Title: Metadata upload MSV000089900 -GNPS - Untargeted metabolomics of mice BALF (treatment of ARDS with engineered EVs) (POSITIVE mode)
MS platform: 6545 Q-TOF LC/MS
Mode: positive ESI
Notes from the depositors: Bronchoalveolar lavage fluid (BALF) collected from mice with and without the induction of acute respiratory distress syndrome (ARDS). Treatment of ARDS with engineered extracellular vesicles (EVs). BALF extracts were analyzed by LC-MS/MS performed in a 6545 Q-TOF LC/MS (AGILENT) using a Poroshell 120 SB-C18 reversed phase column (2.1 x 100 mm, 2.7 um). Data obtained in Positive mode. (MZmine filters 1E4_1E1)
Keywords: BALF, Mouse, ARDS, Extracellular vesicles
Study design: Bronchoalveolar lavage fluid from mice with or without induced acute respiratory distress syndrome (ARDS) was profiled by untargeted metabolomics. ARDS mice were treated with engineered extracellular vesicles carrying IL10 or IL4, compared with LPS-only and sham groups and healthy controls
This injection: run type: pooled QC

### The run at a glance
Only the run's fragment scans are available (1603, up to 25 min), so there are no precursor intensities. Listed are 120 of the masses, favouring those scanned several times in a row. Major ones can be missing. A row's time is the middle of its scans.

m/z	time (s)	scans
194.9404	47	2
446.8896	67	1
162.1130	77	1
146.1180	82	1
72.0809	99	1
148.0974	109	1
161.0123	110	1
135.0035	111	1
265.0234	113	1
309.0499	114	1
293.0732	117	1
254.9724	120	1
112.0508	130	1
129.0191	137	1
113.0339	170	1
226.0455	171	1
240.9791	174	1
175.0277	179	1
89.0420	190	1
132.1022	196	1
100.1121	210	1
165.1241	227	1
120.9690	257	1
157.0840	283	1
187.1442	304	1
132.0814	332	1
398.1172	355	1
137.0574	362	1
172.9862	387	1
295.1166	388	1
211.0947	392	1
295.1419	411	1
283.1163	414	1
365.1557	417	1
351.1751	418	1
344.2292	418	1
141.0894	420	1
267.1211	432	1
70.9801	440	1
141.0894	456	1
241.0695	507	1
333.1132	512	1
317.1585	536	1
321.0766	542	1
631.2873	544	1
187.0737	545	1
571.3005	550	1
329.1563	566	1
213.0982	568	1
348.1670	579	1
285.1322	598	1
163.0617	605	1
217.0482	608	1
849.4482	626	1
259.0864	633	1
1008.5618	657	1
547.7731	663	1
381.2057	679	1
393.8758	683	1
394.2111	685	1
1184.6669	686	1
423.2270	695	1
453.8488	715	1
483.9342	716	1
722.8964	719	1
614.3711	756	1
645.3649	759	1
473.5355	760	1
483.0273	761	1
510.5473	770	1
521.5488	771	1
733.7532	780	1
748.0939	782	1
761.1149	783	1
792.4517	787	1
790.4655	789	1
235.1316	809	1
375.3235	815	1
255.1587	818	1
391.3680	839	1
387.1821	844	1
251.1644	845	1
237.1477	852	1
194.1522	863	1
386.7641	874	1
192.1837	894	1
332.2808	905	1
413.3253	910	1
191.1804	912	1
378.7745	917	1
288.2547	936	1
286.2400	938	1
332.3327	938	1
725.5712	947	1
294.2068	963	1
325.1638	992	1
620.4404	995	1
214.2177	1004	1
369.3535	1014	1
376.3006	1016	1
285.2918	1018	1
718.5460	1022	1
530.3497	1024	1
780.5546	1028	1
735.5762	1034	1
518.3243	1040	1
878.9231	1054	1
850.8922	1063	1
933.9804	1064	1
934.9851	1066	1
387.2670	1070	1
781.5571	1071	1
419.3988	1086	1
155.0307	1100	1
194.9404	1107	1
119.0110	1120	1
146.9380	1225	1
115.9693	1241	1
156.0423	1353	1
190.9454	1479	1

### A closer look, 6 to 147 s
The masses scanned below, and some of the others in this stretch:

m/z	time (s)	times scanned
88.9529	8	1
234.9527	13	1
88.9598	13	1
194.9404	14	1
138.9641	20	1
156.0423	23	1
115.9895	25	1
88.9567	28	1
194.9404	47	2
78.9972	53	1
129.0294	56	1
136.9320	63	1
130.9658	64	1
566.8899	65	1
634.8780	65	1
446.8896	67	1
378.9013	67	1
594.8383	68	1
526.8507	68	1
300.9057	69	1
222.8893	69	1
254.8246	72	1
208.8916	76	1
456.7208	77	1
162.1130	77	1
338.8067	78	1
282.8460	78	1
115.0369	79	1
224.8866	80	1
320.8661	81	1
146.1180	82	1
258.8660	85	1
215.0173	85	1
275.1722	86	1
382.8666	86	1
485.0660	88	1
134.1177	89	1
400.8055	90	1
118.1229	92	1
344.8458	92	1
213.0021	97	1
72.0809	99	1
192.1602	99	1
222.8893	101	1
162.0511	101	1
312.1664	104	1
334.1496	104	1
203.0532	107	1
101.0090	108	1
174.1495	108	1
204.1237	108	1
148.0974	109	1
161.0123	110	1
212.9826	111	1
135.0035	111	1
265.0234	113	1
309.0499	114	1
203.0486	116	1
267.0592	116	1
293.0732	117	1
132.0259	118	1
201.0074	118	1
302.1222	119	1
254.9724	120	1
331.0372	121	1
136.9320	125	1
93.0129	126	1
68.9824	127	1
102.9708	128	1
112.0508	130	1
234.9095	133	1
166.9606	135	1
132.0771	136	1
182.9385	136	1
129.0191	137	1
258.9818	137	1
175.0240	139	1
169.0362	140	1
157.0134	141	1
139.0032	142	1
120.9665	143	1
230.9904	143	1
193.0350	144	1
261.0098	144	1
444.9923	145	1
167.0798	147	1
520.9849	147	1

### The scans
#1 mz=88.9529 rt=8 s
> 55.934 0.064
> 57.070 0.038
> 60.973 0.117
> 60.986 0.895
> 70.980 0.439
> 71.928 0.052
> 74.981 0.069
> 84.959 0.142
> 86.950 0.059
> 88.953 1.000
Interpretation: Likely inorganic or metal-containing ion.

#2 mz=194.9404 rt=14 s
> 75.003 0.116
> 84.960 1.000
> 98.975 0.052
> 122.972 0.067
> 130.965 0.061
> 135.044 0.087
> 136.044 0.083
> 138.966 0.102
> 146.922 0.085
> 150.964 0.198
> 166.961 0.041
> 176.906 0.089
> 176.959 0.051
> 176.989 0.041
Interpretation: Likely inorganic or metal-containing ion.

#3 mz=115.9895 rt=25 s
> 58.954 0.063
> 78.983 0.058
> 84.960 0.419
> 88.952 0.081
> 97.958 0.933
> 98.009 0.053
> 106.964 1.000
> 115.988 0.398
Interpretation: Likely inorganic or metal-containing ion.

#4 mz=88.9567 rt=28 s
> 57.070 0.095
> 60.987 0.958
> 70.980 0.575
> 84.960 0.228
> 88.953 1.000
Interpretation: Likely inorganic or metal-containing ion.

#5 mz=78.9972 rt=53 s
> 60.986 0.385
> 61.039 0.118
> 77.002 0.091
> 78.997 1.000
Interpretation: Likely inorganic or metal-containing ion. This scan alone may not settle the call.

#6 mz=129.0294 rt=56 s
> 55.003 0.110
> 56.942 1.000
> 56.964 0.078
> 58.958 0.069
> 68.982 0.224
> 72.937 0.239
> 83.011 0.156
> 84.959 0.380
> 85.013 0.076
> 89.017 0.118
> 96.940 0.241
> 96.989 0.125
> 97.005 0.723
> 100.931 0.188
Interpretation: Likely inorganic or metal-containing ion. This scan alone may not settle the call.

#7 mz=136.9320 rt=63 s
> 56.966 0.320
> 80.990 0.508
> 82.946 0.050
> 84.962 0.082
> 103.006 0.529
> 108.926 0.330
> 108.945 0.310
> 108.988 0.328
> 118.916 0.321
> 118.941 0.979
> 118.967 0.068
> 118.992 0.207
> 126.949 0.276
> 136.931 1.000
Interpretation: Likely inorganic or metal-containing ion.

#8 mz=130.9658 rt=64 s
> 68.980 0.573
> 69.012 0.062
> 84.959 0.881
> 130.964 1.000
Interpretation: Likely inorganic or metal-containing ion.

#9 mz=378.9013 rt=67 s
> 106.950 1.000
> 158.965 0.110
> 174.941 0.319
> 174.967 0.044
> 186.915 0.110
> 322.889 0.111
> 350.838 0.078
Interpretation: Likely inorganic or metal-containing ion.

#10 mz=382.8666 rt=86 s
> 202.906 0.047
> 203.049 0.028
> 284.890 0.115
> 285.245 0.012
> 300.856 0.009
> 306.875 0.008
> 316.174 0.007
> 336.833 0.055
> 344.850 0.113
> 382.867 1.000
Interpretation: Likely inorganic or metal-containing ion.

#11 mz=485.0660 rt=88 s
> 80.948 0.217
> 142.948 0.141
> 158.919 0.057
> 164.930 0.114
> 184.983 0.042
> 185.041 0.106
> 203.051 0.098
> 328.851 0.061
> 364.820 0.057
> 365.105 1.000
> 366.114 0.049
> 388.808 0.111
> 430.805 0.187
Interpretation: Likely inorganic or metal-containing ion.

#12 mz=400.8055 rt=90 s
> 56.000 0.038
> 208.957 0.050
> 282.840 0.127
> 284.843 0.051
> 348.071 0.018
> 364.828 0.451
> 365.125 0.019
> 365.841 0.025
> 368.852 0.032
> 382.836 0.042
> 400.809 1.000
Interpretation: Likely inorganic or metal-containing ion.

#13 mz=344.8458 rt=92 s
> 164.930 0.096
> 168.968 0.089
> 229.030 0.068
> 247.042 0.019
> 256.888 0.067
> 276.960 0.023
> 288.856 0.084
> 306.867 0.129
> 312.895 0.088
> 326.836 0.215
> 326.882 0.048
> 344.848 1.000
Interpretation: Likely inorganic or metal-containing ion.

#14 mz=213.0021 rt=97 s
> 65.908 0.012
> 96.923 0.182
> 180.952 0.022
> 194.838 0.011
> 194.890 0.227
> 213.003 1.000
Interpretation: Likely inorganic or metal-containing ion.

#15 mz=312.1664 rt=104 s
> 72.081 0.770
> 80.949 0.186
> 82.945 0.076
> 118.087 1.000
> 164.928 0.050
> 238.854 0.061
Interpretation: Tentative formulas, best first: C12H26NO8+, score 0.50. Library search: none.

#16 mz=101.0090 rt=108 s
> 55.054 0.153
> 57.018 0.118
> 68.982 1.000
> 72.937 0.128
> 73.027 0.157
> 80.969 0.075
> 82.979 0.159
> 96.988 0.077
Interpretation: Likely inorganic or metal-containing ion.

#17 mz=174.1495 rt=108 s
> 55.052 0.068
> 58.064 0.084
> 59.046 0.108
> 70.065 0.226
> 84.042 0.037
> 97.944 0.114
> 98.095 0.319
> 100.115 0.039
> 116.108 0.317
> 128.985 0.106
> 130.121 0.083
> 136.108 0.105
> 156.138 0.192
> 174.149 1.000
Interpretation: Ion formula C9H20NO2+; adduct and structure open. This scan alone may not settle the call.

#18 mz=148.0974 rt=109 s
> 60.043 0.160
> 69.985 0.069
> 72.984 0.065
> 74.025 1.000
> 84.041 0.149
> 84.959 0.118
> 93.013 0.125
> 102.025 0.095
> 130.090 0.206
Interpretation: Ion formula C6H14NO3+; adduct and structure open. Class: Carboxylic acids and derivatives. This scan alone may not settle the call.
Peak assignments:
- 74.025 C2H4NO2+ loss of C4H10O

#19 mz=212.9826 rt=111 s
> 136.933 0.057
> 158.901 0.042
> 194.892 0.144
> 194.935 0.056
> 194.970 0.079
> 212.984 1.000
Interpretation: Likely inorganic or metal-containing ion.

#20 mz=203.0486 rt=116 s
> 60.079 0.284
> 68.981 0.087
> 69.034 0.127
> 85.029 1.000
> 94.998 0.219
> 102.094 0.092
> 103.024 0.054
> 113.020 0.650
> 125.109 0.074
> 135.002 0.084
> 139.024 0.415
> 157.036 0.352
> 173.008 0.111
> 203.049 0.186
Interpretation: No confident formula. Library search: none.

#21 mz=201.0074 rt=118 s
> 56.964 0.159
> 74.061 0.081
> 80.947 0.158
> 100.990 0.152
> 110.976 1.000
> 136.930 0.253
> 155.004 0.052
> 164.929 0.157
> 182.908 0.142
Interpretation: Likely inorganic or metal-containing ion.

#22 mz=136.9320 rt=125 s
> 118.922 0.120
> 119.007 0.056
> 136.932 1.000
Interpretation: Likely inorganic or metal-containing ion. This scan alone may not settle the call.

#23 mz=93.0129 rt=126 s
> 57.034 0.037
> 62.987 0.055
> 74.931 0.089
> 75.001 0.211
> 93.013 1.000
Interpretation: Likely inorganic or metal-containing ion. This scan alone may not settle the call.

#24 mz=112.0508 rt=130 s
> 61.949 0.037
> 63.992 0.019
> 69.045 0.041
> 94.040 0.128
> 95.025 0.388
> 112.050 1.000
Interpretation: [M+H]+ of C4H5N3O, probably Cytosine, N=c1ccnc(O)[nH]1. Class: Diazines.
Peak assignments:
- 69.045 C3H5N2+ loss of HNCO
- 94.040 C4H4N3+ loss of H2O
- 95.025 C4H3N2O+ loss of NH3
- 112.050 C4H6N3O+ precursor
Candidates for C4H5N3O [M+H]+, with the chance of each:
- Cytosine, N=c1ccnc(O)[nH]1 0.88
- none of these 0.12

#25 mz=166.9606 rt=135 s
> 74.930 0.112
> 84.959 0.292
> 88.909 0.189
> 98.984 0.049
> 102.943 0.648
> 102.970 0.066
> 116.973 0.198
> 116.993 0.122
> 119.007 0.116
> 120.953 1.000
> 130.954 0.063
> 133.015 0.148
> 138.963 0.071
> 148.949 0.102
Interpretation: Likely inorganic or metal-containing ion.

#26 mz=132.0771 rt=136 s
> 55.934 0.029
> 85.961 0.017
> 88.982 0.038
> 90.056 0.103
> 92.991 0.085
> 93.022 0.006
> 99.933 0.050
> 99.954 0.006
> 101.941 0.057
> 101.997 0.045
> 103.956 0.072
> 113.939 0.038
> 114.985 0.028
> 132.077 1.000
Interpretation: Ion formula C4H10N3O2+; adduct and structure open. This scan alone may not settle the call.

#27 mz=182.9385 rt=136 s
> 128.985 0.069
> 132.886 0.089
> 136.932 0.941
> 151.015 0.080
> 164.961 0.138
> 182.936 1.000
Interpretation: Likely inorganic or metal-containing ion. This scan alone may not settle the call.

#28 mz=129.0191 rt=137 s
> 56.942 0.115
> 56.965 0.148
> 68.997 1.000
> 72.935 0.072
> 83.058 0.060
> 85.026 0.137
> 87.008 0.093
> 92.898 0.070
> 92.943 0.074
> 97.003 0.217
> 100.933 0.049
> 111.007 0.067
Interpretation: Best ion formula, uncertain: C5H5O4+.
Peak assignments:
- 68.997 C3HO2+ loss of C2H4O2
- 87.008 C3H3O3+ loss of C2H2O
- 111.007 C5H3O3+ loss of H2O

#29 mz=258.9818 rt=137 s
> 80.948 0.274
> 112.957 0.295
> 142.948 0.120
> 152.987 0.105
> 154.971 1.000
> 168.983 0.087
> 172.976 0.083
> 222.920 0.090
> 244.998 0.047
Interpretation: Likely inorganic or metal-containing ion.

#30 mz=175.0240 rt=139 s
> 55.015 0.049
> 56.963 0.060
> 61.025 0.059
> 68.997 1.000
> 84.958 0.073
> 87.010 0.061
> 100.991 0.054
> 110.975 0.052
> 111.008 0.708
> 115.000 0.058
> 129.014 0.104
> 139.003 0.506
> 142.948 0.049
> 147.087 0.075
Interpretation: Ion C6H7O6+, likely [M+H]+ of C6H6O6; structure open. This scan alone may not settle the call.
Peak assignments:
- 68.997 C3HO2+ loss of C3H6O4
- 111.008 C5H3O3+ loss of CH2O2 + H2O
Candidates, with the chance of each:
- 3,4-dihydroxyhexa-2,4-dienedioic acid, O=C(O)C=C(O)C(O)=CC(=O)O as [M+H]+ 0.15
- Citric acid, O=C(O)CC(O)(CC(=O)O)C(=O)O as [M+H-H2O]+ 0.09
- Aconitic acid, O=C(O)C=C(CC(=O)O)C(=O)O as [M+H]+ 0.08
- 2,4-dioxohexanedioic acid, O=C(O)CC(=O)CC(=O)C(=O)O as [M+H]+ (in silico) 0.03
- none of these 0.65

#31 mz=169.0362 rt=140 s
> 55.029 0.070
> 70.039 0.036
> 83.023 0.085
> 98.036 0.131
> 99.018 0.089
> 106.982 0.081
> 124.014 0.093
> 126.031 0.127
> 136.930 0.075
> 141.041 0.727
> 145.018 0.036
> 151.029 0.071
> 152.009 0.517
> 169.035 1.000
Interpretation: [M+H]+ of C5H4N4O3, probably Uric acid, O=c1[nH]c(=O)c2[nH]c(O)nc2[nH]1. This scan alone may not settle the call.
Peak assignments:
- 55.029 C2H3N2+ loss of C3H2N2O3
- 124.014 C4H2N3O2+ loss of CH3NO
- 141.041 C4H5N4O2+ loss of CO
- 169.035 C5H5N4O3+ precursor
Candidates for C5H4N4O3 [M+H]+, with the chance of each:
- Uric acid, O=c1[nH]c(=O)c2[nH]c(O)nc2[nH]1 0.80
- 2,4-dihydro-1H-pyrazolo[4,3-d]pyrimidine-3,5,7-trione, O=c1[nH]c(=O)c2[nH][nH]c(=O)c2[nH]1 0.03
- none of these 0.17

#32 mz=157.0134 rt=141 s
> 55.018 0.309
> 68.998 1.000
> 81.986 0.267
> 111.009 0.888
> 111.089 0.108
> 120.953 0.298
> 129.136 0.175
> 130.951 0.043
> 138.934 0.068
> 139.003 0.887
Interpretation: Ion C6H5O5+, likely [M+H]+ of C6H4O5; structure open. This scan alone may not settle the call.
Peak assignments:
- 55.018 C3H3O+ loss of C3H2O4
- 68.998 C3HO2+ loss of C3H4O3
Candidates, with the chance of each:
- 2-hydroxy-6-oxopyran-4-carboxylic acid, O=C(O)c1cc(O)oc(=O)c1 as [M+H]+ 0.08
- Citric acid, O=C(O)CC(O)(CC(=O)O)C(=O)O as [M+H-2H2O]+ 0.06
- 4-hydroxy-6-oxopyran-3-carboxylic acid, O=C(O)c1coc(=O)cc1O as [M+H]+ 0.06
- none of these 0.80

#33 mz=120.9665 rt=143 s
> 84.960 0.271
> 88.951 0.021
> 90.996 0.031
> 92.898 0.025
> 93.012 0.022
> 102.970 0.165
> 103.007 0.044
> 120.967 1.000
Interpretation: Likely inorganic or metal-containing ion.

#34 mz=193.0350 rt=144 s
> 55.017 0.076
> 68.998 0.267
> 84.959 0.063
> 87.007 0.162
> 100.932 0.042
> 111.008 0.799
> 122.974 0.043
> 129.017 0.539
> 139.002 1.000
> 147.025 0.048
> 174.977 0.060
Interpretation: Citric acid, C6H8O7, [M+H]+, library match (level 2). SMILES O=C(O)CC(O)(CC(=O)O)C(=O)O.
Peak assignments:
- 68.998 C3HO2+ loss of C3H8O5
- 111.008 C5H3O3+

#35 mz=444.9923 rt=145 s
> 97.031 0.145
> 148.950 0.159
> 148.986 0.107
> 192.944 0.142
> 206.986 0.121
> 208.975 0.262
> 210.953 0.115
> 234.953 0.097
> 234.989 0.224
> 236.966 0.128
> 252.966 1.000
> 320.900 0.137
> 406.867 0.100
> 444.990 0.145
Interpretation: Likely inorganic or metal-containing ion.

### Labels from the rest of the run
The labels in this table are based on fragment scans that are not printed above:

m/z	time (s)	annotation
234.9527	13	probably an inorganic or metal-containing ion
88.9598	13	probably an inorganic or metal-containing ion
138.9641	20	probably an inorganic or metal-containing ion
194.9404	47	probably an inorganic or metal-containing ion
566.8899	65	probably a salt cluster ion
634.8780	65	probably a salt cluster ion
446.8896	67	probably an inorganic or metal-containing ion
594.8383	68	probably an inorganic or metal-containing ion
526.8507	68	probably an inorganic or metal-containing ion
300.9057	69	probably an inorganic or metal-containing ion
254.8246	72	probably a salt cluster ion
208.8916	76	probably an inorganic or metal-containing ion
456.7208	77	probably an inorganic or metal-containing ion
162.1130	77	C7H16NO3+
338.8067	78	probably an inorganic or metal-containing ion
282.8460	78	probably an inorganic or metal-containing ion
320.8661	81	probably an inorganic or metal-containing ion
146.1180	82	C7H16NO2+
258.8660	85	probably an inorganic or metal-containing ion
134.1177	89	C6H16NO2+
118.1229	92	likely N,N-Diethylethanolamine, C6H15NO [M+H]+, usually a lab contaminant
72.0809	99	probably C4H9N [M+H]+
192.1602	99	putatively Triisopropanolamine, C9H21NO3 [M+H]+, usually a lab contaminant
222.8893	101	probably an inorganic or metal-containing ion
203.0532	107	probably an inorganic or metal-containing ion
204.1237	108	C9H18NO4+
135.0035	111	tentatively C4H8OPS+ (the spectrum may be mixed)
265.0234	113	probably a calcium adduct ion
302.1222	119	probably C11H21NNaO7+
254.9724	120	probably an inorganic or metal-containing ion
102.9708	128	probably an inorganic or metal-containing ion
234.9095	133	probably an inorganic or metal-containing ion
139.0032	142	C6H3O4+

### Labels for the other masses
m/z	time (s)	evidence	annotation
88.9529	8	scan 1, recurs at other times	probably an inorganic or metal-containing ion (perhaps background, or a peak's tail)
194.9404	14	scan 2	probably an inorganic or metal-containing ion
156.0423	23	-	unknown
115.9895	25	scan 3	probably an inorganic or metal-containing ion
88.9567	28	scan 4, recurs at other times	probably an inorganic or metal-containing ion (perhaps background, or a peak's tail)
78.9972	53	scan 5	probably an inorganic or metal-containing ion
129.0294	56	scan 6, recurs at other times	probably an inorganic or metal-containing ion (perhaps background, or a peak's tail)
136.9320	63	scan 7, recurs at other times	probably an inorganic or metal-containing ion (perhaps background, or a peak's tail)
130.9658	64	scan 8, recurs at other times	probably an inorganic or metal-containing ion (perhaps background, or a peak's tail)
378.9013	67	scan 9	probably an inorganic or metal-containing ion
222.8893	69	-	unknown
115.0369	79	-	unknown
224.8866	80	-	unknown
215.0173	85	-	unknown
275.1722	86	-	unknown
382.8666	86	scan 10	probably an inorganic or metal-containing ion
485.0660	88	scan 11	probably an inorganic or metal-containing ion
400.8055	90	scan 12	probably an inorganic or metal-containing ion
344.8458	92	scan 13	probably an inorganic or metal-containing ion
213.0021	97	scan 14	probably an inorganic or metal-containing ion
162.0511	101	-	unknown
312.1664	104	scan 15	unknown
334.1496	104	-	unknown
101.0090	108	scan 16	probably an inorganic or metal-containing ion
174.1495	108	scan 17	probably C9H20NO2+
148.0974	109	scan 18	probably C6H14NO3+
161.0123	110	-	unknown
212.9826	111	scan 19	probably an inorganic or metal-containing ion
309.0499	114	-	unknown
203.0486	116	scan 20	unknown
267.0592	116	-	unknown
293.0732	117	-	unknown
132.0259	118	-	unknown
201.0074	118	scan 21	probably an inorganic or metal-containing ion
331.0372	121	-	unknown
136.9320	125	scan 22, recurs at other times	probably an inorganic or metal-containing ion (perhaps background, or a peak's tail)
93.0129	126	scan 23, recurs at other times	probably an inorganic or metal-containing ion (perhaps background, or a peak's tail)
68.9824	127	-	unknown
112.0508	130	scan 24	likely Cytosine, C4H5N3O [M+H]+
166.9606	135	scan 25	probably an inorganic or metal-containing ion
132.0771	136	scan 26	probably C4H10N3O2+
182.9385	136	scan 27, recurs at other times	probably an inorganic or metal-containing ion (perhaps background, or a peak's tail)
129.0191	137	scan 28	tentatively C5H5O4+
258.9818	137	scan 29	probably an inorganic or metal-containing ion
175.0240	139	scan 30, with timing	probably [M+H-H2O]+ of the molecule that gives 193.0350 (putatively Citric acid)
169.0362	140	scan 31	likely Uric acid, C5H4N4O3 [M+H]+
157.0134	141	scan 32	probably C6H4O5 [M+H]+
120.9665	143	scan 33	probably an inorganic or metal-containing ion
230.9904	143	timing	probably [M+K]+ of the molecule that gives 193.0350 (putatively Citric acid)
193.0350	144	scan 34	putatively Citric acid, C6H8O7 [M+H]+
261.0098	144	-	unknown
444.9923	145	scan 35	probably an inorganic or metal-containing ion
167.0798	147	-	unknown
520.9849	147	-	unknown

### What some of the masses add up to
- At 144 s, 3 masses probably come from one molecule, putatively Citric acid (C6H8O7): 193.0350 [M+H]+, 230.9904 [M+K]+ and 175.0240 [M+H-H2O]+.